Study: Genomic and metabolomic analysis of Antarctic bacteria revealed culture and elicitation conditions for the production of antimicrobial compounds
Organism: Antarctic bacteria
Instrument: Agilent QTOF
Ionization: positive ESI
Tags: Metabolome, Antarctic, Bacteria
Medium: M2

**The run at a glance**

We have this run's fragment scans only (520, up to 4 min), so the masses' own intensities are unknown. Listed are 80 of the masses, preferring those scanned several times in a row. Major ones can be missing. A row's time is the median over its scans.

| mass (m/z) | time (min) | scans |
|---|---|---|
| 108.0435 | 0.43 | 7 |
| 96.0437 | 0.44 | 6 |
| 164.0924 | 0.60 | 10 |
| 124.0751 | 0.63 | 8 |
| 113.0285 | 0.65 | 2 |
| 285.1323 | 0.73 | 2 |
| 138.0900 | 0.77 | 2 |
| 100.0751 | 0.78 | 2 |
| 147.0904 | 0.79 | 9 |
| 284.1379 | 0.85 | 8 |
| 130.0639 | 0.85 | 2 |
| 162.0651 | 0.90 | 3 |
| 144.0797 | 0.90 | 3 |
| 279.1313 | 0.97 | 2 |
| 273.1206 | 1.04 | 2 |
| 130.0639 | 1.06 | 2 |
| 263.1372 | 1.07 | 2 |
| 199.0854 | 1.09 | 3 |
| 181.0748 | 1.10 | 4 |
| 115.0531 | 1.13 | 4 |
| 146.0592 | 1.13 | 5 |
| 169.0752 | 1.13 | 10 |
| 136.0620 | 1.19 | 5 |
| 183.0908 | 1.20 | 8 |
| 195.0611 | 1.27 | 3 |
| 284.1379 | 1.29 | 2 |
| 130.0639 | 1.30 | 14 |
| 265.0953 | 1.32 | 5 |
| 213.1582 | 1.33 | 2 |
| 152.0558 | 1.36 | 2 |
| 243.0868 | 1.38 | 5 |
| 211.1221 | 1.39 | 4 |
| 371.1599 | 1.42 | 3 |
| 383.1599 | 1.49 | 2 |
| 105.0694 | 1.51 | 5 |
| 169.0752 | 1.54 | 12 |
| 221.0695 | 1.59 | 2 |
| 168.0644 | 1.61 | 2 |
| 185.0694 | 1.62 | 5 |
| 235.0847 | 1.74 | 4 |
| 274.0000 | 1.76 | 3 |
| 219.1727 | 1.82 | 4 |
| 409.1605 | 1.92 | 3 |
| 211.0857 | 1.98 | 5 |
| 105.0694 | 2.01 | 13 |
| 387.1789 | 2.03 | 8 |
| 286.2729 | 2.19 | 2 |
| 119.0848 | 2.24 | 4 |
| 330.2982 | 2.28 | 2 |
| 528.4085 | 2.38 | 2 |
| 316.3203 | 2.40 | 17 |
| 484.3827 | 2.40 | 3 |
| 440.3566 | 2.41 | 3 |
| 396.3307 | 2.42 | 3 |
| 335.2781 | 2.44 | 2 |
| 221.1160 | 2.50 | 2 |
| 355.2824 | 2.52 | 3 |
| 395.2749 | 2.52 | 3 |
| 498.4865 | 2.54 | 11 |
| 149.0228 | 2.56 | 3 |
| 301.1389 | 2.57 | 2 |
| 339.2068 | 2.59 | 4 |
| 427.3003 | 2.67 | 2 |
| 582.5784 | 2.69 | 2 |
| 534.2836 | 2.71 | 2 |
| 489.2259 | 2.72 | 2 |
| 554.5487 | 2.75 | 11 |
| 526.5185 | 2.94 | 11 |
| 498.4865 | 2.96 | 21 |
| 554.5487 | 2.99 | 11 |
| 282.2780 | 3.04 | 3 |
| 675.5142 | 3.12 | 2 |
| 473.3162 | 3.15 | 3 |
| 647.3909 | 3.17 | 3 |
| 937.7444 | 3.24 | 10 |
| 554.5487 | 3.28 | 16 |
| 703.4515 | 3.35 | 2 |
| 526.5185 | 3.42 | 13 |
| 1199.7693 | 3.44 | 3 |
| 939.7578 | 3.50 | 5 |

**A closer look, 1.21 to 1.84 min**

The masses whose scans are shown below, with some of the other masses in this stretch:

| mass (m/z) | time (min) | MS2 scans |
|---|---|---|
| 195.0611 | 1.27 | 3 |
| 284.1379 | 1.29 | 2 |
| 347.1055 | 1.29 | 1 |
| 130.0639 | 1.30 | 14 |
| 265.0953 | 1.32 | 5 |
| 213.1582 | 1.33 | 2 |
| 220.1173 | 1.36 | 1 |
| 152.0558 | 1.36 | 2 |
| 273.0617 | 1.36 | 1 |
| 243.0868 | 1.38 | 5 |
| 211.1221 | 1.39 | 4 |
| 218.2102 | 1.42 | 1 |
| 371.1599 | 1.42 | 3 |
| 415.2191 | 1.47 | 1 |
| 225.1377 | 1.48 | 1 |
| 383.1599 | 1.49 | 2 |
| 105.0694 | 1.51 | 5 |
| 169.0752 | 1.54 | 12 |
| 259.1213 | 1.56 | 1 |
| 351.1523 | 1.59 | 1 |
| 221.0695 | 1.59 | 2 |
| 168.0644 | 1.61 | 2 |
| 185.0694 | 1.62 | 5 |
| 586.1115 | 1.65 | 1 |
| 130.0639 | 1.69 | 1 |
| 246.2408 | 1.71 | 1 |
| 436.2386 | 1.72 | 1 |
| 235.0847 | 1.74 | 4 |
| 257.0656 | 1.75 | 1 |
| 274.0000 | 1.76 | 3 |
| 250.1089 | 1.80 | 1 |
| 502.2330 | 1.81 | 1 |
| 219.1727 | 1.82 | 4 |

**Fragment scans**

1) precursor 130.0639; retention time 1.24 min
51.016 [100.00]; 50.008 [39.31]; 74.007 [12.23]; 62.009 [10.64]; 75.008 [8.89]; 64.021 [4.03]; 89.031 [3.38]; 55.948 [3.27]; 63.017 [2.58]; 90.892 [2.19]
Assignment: Best ion formula, uncertain: C9H8N+. Some main peaks are unassigned, so the spectrum may be mixed.

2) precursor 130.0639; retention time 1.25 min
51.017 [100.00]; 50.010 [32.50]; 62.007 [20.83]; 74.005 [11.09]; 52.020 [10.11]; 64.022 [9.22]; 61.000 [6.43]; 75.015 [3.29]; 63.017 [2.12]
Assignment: Best ion formula, uncertain: C9H8N+. Some main peaks are unassigned, so the spectrum may be mixed.

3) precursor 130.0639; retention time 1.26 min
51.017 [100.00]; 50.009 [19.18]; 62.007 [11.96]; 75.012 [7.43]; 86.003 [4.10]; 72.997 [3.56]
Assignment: Best ion formula, uncertain: C9H8N+. Some main peaks are unassigned, so the spectrum may be mixed.

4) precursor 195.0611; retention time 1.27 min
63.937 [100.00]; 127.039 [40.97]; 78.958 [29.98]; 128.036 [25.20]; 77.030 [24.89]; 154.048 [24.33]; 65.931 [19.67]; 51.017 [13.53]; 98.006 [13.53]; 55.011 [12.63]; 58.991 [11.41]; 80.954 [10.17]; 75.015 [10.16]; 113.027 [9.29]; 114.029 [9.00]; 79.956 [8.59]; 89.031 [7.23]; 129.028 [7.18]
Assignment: Best ion formula, uncertain: C8H12NaO4+. This ion alone may not settle the call. Some main peaks are unassigned, so the spectrum may be mixed.

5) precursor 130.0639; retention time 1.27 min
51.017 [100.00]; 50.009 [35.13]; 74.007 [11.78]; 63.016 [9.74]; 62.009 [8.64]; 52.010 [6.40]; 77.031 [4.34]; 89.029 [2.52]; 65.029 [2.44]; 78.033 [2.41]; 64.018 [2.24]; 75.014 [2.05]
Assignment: Best ion formula, uncertain: C9H8N+. Some main peaks are unassigned, so the spectrum may be mixed.

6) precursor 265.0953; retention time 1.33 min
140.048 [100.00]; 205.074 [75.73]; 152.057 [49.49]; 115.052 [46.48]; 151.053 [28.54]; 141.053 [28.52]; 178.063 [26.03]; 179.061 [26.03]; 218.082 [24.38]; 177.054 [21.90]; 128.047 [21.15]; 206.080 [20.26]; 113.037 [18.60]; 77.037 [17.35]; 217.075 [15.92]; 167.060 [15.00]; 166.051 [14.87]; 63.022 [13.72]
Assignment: Likely formula C16H12N2O2 ([M+H]+, ion C16H13N2O2+). (p = 0.95).
Peaks:
  63.022 = C5H3+
  77.037 = C6H5+ (C10H8N2O2 lost)
  113.037 = C9H5+ (C7H8N2O2 lost)
  140.048 = C10H6N+ (C6H7NO2 lost)
  151.053 = C12H7+ (C4H6N2O2 lost)
  167.060 = C11H7N2+ (C5H6O2 lost)
  178.063 = C13H8N+ (C3H5NO2 lost)
  179.061 = C12H7N2+ (C4H6O2 lost)
  205.074 = C14H9N2+ (C2H4O2 lost)
  217.075 = C15H9N2+ (CH4O2 lost)
Ranked candidates for C16H12N2O2 [M+H]+:
  0.21 Perlolyrine, OCc1ccc(-c2nccc3c2[nH]c2ccccc23)o1
  0.07 2-(1H-indolizino[8,7-b]indol-2-yl)acetic acid, O=C(O)CC1=Cn2ccc3c4ccccc4nc-3c2C1
  0.03 [2-(9H-pyrido[3,4-b]indol-1-yl)furan-3-yl]methanol, OCc1ccoc1-c1nccc2c1[nH]c1ccccc12
  0.69 something else

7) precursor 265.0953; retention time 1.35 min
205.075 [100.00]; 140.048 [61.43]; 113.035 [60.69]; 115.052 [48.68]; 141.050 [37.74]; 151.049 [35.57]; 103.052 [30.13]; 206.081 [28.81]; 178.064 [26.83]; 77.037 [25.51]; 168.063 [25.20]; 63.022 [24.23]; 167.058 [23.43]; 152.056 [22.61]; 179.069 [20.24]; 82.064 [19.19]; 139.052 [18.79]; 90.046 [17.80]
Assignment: Likely formula C16H12N2O2 ([M+H]+, ion C16H13N2O2+). (p = 0.93).
Peaks:
  63.022 = C5H3+
  77.037 = C6H5+ (C10H8N2O2 lost)
  113.035 = C4H5N2O2+ (C12H8 lost)
  139.052 = C11H7+ (C5H6N2O2 lost)
  140.048 = C10H6N+ (C6H7NO2 lost)
  151.049 = C7H7N2O2+ (C9H6 lost)
  167.058 = C11H7N2+ (C5H6O2 lost)
  178.064 = C13H8N+ (C3H5NO2 lost)
  205.075 = C14H9N2+ (C2H4O2 lost)
Ranked candidates for C16H12N2O2 [M+H]+:
  0.21 Perlolyrine, OCc1ccc(-c2nccc3c2[nH]c2ccccc23)o1
  0.07 2-(1H-indolizino[8,7-b]indol-2-yl)acetic acid, O=C(O)CC1=Cn2ccc3c4ccccc4nc-3c2C1
  0.03 [2-(9H-pyrido[3,4-b]indol-1-yl)furan-3-yl]methanol, OCc1ccoc1-c1nccc2c1[nH]c1ccccc12
  0.69 something else

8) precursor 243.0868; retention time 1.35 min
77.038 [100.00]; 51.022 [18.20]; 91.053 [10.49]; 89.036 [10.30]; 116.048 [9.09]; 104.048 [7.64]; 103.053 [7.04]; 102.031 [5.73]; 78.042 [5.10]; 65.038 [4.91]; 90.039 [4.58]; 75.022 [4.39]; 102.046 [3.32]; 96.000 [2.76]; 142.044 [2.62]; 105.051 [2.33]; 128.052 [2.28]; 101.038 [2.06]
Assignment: C12H10N4O2, [M+H]+: lumichrome or an isomer (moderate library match). Cc1cc2nc3[nH]c(=O)[nH]c(=O)c3nc2cc1C.
Peaks:
  51.022 = C4H3+ (C8H8N4O2 lost)
  65.038 = C5H5+ (C7H6N4O2 lost)
  77.038 = C6H5+ (C6H6N4O2 lost)
  91.053 = C7H7+ (C5H4N4O2 lost)
  101.038 = C8H5+ (C4H6N4O2 lost)
  103.053 = C8H7+ (C4H4N4O2 lost)
  104.048 = C7H6N+ (C5H5N3O2 lost)
  116.048 = C8H6N+ (C4H5N3O2 lost)

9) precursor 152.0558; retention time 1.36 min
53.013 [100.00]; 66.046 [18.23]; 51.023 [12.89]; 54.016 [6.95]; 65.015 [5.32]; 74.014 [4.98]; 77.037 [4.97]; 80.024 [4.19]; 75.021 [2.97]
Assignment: Composition C5H6N5O+; not identified further. (p = 0.96).
Peaks:
  53.013 = C2HN2+ (C3H5N3O lost)
  80.024 = C3H2N3+ (C2H4N2O lost)

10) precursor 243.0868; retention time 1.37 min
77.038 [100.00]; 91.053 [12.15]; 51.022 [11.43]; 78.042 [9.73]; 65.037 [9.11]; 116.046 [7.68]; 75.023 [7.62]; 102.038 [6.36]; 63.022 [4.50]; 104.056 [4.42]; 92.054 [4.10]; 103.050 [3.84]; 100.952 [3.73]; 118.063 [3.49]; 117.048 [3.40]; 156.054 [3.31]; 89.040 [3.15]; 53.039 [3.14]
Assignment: Formula C12H10N4O2, ion [M+H]+. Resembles lumichrome (Cc1cc2nc3[nH]c(=O)[nH]c(=O)c3nc2cc1C) but not peak for peak; possibly an isomer.
Peaks:
  51.022 = C4H3+ (C8H8N4O2 lost)
  63.022 = C5H3+ (C7H8N4O2 lost)
  65.037 = C5H5+ (C7H6N4O2 lost)
  77.038 = C6H5+ (C6H6N4O2 lost)
  89.040 = C7H5+ (C5H6N4O2 lost)
  91.053 = C7H7+ (C5H4N4O2 lost)
  116.046 = C3H6N3O2+ (C9H5N lost)
  118.063 = C8H8N+ (C4H3N3O2 lost)
  156.054 = C9H6N3+ (C3H5NO2 lost)

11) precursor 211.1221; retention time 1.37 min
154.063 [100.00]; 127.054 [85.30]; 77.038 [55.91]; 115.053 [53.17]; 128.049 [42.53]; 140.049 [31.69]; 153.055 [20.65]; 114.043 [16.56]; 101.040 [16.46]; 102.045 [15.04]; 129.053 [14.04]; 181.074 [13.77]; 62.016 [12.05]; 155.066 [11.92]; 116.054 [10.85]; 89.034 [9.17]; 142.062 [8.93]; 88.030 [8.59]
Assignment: Likely formula C14H14N2 ([M+H]+, ion C14H15N2+). (p = 0.95).
Peaks:
  77.038 = C6H5+ (C8H10N2 lost)
  101.040 = C8H5+ (C6H10N2 lost)
  115.053 = C9H7+ (C5H8N2 lost)
  127.054 = C10H7+ (C4H8N2 lost)
  128.049 = C9H6N+ (C5H9N lost)
  140.049 = C10H6N+ (C4H9N lost)
  154.063 = C11H8N+ (C3H7N lost)
  181.074 = C12H9N2+ (C2H6 lost)
Ranked candidates for C14H14N2 [M+H]+:
  0.41 1-propyl-9H-pyrido[3,4-b]indole, CCCc1nccc2c1[nH]c1ccccc12
  0.59 something else

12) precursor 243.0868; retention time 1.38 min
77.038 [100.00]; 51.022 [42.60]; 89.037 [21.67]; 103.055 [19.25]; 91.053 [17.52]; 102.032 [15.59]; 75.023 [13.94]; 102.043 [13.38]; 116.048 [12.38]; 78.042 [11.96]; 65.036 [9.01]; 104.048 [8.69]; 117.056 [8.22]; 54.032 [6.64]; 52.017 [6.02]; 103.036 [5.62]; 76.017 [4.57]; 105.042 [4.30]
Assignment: Level 3: C12H10N4O2 | [M+H]+ | lumichrome or isomer | Cc1cc2nc3[nH]c(=O)[nH]c(=O)c3nc2cc1C.
Peaks:
  51.022 = C4H3+ (C8H8N4O2 lost)
  52.017 = C3H2N+ (C9H9N3O2 lost)
  77.038 = C6H5+ (C6H6N4O2 lost)
  89.037 = C7H5+ (C5H6N4O2 lost)
  91.053 = C7H7+ (C5H4N4O2 lost)
  102.032 = C7H4N+ (C5H7N3O2 lost)
  103.055 = C8H7+ (C4H4N4O2 lost)
  104.048 = C7H6N+ (C5H5N3O2 lost)
  116.048 = C8H6N+ (C4H5N3O2 lost)

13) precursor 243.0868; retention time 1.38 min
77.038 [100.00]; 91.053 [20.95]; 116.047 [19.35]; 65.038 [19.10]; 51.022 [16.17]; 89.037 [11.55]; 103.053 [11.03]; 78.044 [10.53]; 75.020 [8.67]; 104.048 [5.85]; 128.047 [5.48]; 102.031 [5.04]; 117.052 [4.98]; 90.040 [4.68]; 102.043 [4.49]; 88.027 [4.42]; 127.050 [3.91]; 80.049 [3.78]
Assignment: Tentative: lumichrome (C12H10N4O2, [M+H]+), Cc1cc2nc3[nH]c(=O)[nH]c(=O)c3nc2cc1C, or a close isomer.
Peaks:
  51.022 = C4H3+ (C8H8N4O2 lost)
  65.038 = C5H5+ (C7H6N4O2 lost)
  77.038 = C6H5+ (C6H6N4O2 lost)
  89.037 = C7H5+ (C5H6N4O2 lost)
  91.053 = C7H7+ (C5H4N4O2 lost)
  103.053 = C8H7+ (C4H4N4O2 lost)
  104.048 = C7H6N+ (C5H5N3O2 lost)
  128.047 = C4H6N3O2+ (C8H5N lost)

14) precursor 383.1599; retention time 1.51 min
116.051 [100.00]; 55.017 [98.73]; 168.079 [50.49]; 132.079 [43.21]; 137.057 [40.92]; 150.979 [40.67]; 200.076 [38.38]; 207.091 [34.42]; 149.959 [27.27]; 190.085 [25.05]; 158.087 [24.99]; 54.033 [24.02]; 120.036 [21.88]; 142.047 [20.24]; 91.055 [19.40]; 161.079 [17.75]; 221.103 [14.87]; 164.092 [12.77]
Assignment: By mass alone: 91.055 C7H7+, 55.017 C3H3O+, 54.033 C3H4N+. Commonly read as 91.055 (benzyl or tropylium), though other structures fit. Formula: undetermined. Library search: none.

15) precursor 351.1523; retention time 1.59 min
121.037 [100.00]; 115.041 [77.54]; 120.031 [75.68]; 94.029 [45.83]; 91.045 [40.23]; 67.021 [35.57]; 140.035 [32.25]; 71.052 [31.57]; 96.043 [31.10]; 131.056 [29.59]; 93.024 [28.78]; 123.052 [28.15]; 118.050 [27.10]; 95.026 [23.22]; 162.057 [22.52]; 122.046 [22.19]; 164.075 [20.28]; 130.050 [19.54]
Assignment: By mass alone: 118.050 C4H8NO3+. Formula: undetermined. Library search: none.

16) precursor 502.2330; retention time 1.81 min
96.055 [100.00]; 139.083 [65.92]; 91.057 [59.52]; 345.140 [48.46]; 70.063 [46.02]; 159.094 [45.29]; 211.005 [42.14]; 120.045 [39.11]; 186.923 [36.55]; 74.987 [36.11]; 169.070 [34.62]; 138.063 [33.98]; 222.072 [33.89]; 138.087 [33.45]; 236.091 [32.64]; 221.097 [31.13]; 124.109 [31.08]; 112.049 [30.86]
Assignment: By mass alone: 112.049 C4H6N3O+, 70.063 C4H8N+. Commonly read as 70.063 (proline immonium), though other structures fit. Formula: undetermined. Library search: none.

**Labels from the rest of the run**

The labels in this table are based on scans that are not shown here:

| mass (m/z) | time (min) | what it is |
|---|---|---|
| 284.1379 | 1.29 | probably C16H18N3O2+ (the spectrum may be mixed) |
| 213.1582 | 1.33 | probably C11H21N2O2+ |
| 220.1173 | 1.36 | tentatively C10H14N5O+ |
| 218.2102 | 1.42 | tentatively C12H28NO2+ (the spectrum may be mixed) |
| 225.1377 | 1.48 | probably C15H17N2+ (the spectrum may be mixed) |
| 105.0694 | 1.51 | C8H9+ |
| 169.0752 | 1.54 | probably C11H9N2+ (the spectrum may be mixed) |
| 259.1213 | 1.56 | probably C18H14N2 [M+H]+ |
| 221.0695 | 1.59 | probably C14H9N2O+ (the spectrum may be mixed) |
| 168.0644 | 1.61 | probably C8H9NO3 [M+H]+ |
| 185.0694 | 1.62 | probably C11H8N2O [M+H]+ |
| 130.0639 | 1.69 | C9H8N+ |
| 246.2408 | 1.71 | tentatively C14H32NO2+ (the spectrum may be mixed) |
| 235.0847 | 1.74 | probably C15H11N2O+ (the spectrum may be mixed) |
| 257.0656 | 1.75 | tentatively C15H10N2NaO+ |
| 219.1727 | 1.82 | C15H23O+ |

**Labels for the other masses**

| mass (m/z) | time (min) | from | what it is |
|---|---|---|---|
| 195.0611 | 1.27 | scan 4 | tentatively C8H12NaO4+ (the spectrum may be mixed) |
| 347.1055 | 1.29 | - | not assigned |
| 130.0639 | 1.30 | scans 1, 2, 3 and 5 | tentatively C9H8N+ (the spectrum may be mixed) |
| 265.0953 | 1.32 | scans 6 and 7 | probably C16H12N2O2 [M+H]+ |
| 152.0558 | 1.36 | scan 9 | C5H6N5O+ |
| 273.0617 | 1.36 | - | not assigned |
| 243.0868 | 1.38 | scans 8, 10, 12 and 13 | tentatively lumichrome or an isomer, C12H10N4O2 [M+H]+ |
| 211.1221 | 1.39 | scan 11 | probably C14H14N2 [M+H]+ |
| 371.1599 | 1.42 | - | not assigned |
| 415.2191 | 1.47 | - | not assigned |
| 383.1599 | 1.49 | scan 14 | not assigned |
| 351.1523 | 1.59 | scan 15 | not assigned |
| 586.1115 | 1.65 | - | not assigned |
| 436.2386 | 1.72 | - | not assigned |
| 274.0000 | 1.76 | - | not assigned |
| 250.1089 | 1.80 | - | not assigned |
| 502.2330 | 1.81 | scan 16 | not assigned |